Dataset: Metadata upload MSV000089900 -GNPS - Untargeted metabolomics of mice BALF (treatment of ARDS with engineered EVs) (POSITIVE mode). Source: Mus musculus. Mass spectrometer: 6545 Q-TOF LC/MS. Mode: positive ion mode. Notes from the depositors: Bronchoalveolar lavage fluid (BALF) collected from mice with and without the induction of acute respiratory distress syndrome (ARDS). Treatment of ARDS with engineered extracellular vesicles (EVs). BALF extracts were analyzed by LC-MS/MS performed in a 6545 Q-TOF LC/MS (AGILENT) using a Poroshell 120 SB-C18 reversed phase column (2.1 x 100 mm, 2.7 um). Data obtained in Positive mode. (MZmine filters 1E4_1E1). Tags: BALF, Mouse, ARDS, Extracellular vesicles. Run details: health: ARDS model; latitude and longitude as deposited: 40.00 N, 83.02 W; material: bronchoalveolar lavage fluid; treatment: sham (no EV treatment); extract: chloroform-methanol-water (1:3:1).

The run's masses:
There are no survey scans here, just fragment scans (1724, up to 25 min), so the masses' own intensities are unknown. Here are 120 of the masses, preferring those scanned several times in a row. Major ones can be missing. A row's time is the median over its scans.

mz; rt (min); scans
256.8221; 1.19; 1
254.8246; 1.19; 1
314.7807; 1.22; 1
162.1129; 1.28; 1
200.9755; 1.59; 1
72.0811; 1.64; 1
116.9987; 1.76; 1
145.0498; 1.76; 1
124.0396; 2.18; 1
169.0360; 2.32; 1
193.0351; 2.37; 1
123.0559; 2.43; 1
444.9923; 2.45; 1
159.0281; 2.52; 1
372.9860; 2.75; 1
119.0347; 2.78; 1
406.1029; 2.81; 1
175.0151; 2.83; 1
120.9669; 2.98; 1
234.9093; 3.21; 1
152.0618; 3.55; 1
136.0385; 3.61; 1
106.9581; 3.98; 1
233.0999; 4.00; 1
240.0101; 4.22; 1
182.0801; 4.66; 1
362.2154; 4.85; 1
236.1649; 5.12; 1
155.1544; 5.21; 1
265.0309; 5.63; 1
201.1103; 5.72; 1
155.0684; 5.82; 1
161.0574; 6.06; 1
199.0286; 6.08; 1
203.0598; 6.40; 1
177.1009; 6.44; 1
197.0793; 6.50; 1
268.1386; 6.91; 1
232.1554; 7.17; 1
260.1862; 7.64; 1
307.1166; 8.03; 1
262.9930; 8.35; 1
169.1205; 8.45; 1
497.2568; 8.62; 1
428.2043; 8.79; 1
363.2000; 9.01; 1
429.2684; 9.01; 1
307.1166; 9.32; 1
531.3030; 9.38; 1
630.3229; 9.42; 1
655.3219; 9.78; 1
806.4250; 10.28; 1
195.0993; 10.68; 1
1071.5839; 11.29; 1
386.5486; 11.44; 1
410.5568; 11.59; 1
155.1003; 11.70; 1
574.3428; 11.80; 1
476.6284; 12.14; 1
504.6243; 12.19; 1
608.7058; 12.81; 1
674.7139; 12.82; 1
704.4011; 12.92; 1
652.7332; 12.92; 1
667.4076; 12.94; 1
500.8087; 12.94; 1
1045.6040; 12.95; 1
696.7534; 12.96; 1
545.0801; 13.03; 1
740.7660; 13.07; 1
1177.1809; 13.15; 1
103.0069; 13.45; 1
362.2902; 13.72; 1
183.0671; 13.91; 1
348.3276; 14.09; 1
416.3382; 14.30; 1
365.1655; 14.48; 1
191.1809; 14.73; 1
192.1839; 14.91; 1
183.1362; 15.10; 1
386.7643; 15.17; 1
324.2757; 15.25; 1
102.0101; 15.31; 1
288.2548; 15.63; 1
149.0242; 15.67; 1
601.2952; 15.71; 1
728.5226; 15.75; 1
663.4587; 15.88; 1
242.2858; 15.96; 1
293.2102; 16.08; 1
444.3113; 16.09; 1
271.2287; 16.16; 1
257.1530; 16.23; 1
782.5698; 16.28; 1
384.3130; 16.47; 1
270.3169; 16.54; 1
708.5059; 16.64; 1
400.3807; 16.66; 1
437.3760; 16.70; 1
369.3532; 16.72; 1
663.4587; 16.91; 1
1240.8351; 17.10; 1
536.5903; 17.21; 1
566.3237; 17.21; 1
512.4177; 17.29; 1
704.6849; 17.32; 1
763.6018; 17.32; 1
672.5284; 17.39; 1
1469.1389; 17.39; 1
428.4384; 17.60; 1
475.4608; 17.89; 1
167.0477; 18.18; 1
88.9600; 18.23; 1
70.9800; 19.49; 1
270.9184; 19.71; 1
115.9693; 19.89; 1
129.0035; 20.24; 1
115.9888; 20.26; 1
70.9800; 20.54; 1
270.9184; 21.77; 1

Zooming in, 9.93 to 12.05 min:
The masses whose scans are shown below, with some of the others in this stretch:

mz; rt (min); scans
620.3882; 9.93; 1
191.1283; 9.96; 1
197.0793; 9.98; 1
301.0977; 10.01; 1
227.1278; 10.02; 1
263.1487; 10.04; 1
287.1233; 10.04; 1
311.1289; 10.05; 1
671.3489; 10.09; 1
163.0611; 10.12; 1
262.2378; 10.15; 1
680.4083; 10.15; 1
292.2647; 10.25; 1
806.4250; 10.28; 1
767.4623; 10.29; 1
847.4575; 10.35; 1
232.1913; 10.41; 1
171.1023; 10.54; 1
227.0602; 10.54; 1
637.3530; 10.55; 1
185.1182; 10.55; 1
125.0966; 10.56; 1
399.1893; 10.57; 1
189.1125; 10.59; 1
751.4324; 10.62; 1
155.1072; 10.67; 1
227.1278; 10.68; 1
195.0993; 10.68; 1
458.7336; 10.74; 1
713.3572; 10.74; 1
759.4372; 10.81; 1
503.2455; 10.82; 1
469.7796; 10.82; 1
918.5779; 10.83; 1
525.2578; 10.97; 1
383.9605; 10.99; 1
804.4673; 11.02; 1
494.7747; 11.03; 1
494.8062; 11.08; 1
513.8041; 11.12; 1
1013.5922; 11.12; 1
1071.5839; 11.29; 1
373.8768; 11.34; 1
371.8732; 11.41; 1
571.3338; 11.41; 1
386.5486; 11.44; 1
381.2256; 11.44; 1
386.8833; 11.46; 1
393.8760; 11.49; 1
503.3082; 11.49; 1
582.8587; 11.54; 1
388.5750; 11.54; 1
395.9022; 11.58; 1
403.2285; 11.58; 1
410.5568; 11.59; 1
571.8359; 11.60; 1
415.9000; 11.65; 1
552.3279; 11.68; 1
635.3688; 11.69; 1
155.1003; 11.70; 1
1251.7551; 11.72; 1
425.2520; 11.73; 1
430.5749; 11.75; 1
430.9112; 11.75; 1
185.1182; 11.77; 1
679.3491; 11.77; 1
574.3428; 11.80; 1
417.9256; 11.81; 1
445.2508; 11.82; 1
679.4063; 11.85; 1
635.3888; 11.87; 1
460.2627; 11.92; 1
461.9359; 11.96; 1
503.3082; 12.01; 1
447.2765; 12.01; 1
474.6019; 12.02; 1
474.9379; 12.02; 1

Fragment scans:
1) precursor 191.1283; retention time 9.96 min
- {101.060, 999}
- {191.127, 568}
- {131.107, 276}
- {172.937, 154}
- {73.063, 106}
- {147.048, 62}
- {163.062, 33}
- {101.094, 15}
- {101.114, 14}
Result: Ion C9H19O4+, likely [M+H]+ of C9H18O4; structure open.
Peak assignments: 101.060 C5H9O2+ loss of C4H10O2; 131.107 C7H15O2+ loss of C2H4O2; 191.127 precursor
Chance of each structure for C9H18O4 [M+H]+: 1-(1-methoxypropan-2-yloxy)propan-2-yl acetate, COCC(C)OCC(C)OC(C)=O 43%; 2-(2-methoxypropoxy)propyl acetate, COC(C)COC(C)COC(C)=O 6%; none of these 51%

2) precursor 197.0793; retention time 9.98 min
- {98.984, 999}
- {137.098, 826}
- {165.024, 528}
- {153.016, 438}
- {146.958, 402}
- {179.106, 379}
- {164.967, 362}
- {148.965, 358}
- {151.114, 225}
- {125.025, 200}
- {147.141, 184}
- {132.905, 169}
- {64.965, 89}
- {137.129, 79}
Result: Tentative composition C8H14NaO4+. This ion alone may not settle the call. Much of the strong signal is not assigned to this ion.

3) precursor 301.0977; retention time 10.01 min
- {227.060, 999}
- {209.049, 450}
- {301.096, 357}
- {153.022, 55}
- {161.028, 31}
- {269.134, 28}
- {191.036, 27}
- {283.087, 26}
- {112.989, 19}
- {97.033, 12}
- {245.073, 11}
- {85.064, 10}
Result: Tentative formulas, best first: C11H17N4O4S+, score 0.31. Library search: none.

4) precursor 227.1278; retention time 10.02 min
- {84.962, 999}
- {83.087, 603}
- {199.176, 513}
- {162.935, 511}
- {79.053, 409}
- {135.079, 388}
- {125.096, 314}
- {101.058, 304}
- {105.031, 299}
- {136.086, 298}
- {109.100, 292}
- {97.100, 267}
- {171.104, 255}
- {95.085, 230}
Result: Losses from the precursor: C5H8O4 to 95.085. No formula scored well. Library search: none.

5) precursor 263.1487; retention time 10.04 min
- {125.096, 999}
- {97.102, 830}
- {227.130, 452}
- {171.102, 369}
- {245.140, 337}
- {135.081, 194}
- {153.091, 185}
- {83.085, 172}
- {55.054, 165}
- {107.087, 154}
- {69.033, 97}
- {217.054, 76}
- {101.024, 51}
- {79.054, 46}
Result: Tentative: MG 9:1;O2 (C12H22O6, [M+H]+). Compound class: monoacylglycerol.
Peak assignments: 55.054 C4H7+; 69.033 C4H5O+; 79.054 C6H7+; 83.085 C6H11+; 97.102 C7H13+; 125.096 C8H13O+; 135.081 C9H11O+; 153.091 C9H13O2+; 171.102 C9H15O3+ loss of C3H8O3; 227.130 C12H19O4+ loss of 2 H2O; 245.140 C12H21O5+ loss of H2O

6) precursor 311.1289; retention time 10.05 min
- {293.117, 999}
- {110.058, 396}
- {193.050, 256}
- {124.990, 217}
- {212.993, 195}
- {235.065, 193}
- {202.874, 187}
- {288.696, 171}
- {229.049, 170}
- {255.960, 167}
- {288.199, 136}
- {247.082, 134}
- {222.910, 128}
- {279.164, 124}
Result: Tentative composition C19H19O4+.

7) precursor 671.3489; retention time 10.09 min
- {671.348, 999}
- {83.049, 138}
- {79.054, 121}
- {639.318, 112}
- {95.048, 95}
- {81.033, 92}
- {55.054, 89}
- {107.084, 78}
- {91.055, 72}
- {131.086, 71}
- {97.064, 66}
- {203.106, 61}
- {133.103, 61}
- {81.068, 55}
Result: Losses from the precursor: CH4O to 639.318. No formula scored well. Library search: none.

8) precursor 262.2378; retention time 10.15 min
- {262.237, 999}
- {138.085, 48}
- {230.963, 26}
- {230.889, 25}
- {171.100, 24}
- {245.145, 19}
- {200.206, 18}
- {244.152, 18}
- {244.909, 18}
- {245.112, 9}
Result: Tentative composition C14H32NO3+. A better scan would help confirm this.

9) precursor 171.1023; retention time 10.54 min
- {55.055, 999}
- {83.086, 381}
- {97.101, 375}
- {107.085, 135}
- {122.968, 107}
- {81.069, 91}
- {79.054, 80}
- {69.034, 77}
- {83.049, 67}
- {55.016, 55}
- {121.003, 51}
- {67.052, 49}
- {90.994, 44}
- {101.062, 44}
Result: The ion is C9H15O3+. Likely class: Lactones.
Peak assignments: 55.055 C4H7+; 69.034 C4H5O+; 79.054 C6H7+ loss of C3H8O3; 83.049 C5H7O+ loss of C4H8O2; 83.086 C6H11+ loss of C3H4O3; 97.101 C7H13+ loss of C2H2O3

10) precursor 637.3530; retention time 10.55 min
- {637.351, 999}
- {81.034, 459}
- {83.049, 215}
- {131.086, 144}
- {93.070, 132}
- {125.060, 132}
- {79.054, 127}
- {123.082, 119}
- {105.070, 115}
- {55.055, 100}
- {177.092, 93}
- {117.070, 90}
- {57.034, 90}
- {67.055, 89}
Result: No formula scored well. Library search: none.

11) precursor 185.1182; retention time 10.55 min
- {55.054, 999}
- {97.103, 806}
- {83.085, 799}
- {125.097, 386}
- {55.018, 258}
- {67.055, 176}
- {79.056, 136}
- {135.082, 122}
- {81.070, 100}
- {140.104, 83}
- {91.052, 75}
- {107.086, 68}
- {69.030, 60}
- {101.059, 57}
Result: The ion is C10H17O3+.
Peak assignments: 55.018 C3H3O+; 55.054 C4H7+; 67.055 C5H7+; 81.070 C6H9+; 83.085 C6H11+; 107.086 C8H11+ loss of C2H6O3; 125.097 C8H13O+ loss of C2H4O2

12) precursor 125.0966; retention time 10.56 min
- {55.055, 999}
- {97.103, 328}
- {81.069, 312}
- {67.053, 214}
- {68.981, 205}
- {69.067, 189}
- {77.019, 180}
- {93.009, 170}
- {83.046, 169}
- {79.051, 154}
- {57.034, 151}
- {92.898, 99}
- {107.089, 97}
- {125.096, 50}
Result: The ion is C8H13O+. A better scan would help confirm this.

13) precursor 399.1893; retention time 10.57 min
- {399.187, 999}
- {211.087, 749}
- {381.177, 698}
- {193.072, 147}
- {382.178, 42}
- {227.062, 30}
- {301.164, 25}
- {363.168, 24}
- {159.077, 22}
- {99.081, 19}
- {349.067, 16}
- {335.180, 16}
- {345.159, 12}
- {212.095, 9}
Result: Losses from the precursor: H2O to 381.177. Tentative formulas, best first: C17H27N4O7+, score 0.62. Top candidate: [M+H]+ of C17H26N4O7. Under C17H27N4O7+: peaks explained: 381.177 C17H25N4O6+, 227.062 C4H11N4O7+, 211.087 C13H11N2O+. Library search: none.

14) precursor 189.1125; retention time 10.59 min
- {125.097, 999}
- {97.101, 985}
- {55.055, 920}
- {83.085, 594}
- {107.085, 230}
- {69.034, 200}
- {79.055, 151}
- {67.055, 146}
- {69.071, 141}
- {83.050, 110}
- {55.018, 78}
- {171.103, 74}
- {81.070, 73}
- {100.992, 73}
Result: [M+H]+, C9H16O4, O=C(O)CCCCCCCC(=O)O, Azelaic acid [level 2] Lipid shorthand: FA 9:1;O2. Class: Lipids and lipid-like molecules / Fatty Acyls.
Peak assignments: 55.018 C3H3O+; 55.055 C4H7+; 67.055 C5H7+; 69.034 C4H5O+; 69.071 C5H9+; 81.070 C6H9+; 83.050 C5H7O+; 83.085 C6H11+; 97.101 C7H13+ loss of C2H4O4; 125.097 C8H13O+ loss of CH2O2 + H2O

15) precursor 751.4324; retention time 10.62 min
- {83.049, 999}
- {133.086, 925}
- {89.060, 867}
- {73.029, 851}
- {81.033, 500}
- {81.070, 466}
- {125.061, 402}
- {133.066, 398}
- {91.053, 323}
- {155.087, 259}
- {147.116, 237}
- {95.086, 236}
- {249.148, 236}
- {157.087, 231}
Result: No formula scored well. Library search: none.

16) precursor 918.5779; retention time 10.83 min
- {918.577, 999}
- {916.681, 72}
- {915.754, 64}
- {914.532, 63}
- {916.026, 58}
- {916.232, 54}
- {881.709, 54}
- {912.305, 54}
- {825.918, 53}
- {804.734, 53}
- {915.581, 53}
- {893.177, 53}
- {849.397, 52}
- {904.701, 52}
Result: Tentative composition C40H86NO21+. What was isolated is the M+2 isotope of that ion.

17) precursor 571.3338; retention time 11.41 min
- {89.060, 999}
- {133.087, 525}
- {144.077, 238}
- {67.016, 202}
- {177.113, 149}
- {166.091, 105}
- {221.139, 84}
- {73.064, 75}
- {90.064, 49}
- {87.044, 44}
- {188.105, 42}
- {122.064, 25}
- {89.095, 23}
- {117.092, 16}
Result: No formula scored well. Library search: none.

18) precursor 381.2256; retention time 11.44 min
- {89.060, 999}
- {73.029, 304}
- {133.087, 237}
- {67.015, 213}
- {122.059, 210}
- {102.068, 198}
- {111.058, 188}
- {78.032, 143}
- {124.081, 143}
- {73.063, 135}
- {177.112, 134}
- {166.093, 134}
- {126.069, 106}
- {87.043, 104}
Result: No formula scored well. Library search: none.

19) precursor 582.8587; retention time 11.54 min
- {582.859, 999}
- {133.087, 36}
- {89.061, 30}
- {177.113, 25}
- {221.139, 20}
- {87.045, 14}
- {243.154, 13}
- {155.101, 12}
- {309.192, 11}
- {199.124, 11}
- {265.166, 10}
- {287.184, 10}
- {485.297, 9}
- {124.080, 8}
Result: No formula scored well. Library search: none.

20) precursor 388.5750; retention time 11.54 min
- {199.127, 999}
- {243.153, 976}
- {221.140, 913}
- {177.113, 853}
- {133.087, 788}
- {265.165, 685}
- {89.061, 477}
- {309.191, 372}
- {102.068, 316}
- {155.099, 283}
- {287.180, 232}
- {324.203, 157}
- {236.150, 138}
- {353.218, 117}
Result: No formula scored well. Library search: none.

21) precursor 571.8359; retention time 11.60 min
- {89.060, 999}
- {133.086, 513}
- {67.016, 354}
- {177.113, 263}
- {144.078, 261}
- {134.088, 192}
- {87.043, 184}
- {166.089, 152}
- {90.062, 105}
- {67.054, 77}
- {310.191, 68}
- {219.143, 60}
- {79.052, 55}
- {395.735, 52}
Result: No formula scored well. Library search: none.

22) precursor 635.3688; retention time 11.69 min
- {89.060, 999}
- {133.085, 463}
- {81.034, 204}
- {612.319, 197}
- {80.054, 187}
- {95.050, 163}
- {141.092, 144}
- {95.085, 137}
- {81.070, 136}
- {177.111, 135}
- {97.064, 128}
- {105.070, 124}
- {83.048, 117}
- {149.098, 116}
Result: No formula scored well. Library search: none.

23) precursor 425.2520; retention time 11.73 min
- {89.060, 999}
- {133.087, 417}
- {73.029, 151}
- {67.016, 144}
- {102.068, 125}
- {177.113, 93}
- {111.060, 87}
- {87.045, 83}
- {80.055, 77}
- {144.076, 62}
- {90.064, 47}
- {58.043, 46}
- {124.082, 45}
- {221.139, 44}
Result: No formula scored well. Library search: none.

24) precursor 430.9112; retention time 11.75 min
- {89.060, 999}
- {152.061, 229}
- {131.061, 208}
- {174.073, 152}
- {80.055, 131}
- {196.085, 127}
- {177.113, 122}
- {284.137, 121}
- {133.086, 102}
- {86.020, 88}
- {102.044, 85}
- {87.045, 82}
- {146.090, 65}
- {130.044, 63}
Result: No formula scored well. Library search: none.

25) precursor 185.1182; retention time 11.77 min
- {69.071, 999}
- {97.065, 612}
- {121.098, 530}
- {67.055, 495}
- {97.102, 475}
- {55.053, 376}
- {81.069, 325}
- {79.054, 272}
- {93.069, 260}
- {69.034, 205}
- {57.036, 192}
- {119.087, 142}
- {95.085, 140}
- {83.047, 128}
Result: The ion is C10H17O3+. A better scan would help confirm this.

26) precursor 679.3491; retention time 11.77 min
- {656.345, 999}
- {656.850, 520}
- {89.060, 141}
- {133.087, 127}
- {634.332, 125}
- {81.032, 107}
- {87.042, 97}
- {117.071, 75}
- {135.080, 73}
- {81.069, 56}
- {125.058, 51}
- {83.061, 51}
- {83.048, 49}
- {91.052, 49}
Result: No formula scored well. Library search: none.

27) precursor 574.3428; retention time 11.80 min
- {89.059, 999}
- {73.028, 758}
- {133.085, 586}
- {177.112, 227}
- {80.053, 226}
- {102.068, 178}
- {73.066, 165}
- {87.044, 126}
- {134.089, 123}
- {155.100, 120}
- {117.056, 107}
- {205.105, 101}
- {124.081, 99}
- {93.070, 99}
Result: No formula scored well. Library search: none.

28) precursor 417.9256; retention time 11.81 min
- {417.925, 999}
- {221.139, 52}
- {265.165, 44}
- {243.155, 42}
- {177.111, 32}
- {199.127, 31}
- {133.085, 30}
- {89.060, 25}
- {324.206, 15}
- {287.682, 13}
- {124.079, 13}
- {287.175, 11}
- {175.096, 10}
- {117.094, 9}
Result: No formula scored well. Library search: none.

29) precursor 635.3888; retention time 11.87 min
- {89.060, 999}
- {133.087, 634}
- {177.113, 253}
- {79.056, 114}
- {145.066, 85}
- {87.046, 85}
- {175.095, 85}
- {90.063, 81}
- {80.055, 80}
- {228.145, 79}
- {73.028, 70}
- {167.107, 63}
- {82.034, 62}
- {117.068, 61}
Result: [M+H]+ of C28H58O15, probably HO-PEG14-OH, OCCOCCOCCOCCOCCOCCOCCOCCOCCOCCOCCOCCOCCOCCO. Likely class: Organooxygen compounds.
Peak assignments: 73.028 C3H5O2+; 89.060 C4H9O2+ (piece *CCOCCO); 133.087 C6H13O3+ (piece *CCOCCOCCO); 145.066 C10H9O+; 167.107 C10H15O2+; 177.113 C8H17O4+ (piece *CCOCCOCCOCCO)
Chance of each structure for C28H58O15 [M+H]+: HO-PEG14-OH, OCCOCCOCCOCCOCCOCCOCCOCCOCCOCCOCCOCCOCCOCCO 85%; none of these 15%

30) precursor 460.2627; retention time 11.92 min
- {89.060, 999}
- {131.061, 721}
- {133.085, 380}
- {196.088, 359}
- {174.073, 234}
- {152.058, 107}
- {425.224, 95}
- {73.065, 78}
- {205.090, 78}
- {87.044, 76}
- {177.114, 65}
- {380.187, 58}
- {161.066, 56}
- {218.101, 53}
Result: No formula scored well. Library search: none.

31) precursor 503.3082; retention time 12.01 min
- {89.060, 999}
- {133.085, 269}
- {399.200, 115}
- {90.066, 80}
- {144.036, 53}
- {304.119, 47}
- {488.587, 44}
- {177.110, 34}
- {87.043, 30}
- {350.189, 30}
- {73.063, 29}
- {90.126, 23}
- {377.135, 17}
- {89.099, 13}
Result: Tentative composition C22H47O12+. This spectrum alone may not be enough to confirm it.
Peak assignments: 89.060 C4H9O2+; 133.085 C6H13O3+
Chance of each structure for C22H46O12 [M+H]+: undecaethylene glycol, OCCOCCOCCOCCOCCOCCOCCOCCOCCOCCOCCO 45%; none of these 55%

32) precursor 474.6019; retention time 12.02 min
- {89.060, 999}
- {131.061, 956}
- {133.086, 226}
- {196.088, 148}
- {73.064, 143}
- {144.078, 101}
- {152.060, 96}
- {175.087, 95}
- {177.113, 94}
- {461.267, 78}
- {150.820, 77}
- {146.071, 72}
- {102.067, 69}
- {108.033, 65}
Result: No formula scored well. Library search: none.

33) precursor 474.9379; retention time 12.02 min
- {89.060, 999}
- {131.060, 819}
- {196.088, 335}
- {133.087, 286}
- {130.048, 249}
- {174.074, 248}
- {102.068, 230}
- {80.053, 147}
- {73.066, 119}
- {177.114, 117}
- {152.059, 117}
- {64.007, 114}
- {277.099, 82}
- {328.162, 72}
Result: No formula scored well. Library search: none.

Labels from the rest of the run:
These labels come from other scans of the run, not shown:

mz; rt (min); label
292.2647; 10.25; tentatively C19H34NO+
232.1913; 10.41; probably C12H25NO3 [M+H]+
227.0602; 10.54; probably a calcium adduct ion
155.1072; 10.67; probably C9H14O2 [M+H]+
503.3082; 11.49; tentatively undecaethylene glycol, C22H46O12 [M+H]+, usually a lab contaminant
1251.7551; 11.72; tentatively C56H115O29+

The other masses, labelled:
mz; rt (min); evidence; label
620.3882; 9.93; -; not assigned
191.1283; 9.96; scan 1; probably C9H18O4 [M+H]+
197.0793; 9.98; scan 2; tentatively C8H14NaO4+ (the spectrum may be mixed)
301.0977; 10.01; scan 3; not assigned
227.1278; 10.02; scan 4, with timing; probably [M+H-2H2O]+ of the molecule that gives 263.1487 (tentatively MG 9:1;O2 or an isomer)
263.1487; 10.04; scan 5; tentatively MG 9:1;O2 or an isomer, C12H22O6 [M+H]+
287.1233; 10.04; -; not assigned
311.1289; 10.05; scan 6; tentatively C19H19O4+
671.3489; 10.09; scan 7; not assigned
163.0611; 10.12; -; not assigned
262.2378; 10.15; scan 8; tentatively C14H32NO3+
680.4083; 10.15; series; probably a PEG-type polymer or detergent, one of a series with steps of C2H4O
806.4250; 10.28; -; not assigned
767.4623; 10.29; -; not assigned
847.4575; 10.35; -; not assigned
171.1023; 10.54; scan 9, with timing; probably [M+H-H2O]+ of the molecule that gives 189.1125 (putatively Azelaic acid)
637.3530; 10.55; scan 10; not assigned
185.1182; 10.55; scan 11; C10H17O3+
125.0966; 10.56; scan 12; probably C8H13O+
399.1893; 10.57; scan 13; not assigned
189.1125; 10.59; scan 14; putatively Azelaic acid, C9H16O4 [M+H]+
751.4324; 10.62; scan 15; not assigned
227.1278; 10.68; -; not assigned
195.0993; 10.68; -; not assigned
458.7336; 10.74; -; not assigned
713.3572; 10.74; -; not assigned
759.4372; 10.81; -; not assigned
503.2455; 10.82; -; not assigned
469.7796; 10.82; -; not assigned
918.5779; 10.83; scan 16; perhaps an isotope peak of C40H86NO21+
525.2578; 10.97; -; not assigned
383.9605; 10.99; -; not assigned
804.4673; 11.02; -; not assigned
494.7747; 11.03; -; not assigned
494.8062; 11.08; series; probably a PEG-type polymer or detergent, one of a series with steps of C2H4O
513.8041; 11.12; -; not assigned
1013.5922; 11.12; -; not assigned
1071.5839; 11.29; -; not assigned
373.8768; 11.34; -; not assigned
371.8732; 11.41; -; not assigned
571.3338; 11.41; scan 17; not assigned
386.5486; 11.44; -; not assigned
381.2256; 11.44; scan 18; not assigned
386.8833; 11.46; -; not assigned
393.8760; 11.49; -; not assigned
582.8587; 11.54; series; probably a PEG-type polymer or detergent, one of a series with steps of C2H4O
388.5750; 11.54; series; probably a PEG-type polymer or detergent, one of a series with steps of C2H4O
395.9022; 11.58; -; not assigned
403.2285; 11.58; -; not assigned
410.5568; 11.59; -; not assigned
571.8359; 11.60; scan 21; not assigned
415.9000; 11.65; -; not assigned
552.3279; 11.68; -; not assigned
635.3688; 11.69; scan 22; not assigned
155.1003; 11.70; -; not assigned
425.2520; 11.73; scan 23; not assigned
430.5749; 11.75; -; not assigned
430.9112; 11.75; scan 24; not assigned
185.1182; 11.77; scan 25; probably C10H17O3+
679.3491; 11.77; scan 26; not assigned
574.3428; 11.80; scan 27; not assigned
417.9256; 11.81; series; probably a PEG-type polymer or detergent, one of a series with steps of C2H4O
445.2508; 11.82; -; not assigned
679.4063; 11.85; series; probably a PEG-type polymer or detergent, one of a series with steps of C2H4O
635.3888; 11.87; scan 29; likely HO-PEG14-OH, C28H58O15 [M+H]+, usually a lab contaminant
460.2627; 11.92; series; probably a PEG-type polymer or detergent, one of a series with steps of C2H4O
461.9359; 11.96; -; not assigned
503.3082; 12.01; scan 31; tentatively C22H47O12+, in a PEG-type series, so probably a contaminant
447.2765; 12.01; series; probably a PEG-type polymer or detergent, one of a series with steps of C2H4O
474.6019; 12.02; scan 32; not assigned
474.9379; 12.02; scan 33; not assigned

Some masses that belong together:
- At 10.04 min, 2 masses probably come from one molecule, tentatively MG 9:1;O2 or an isomer (C12H22O6): 263.1487 [M+H]+ and 227.1278 [M+H-2H2O]+.
- At 10.59 min, 2 masses probably come from one molecule, putatively Azelaic acid (C9H16O4): 189.1125 [M+H]+ and 171.1023 [M+H-H2O]+.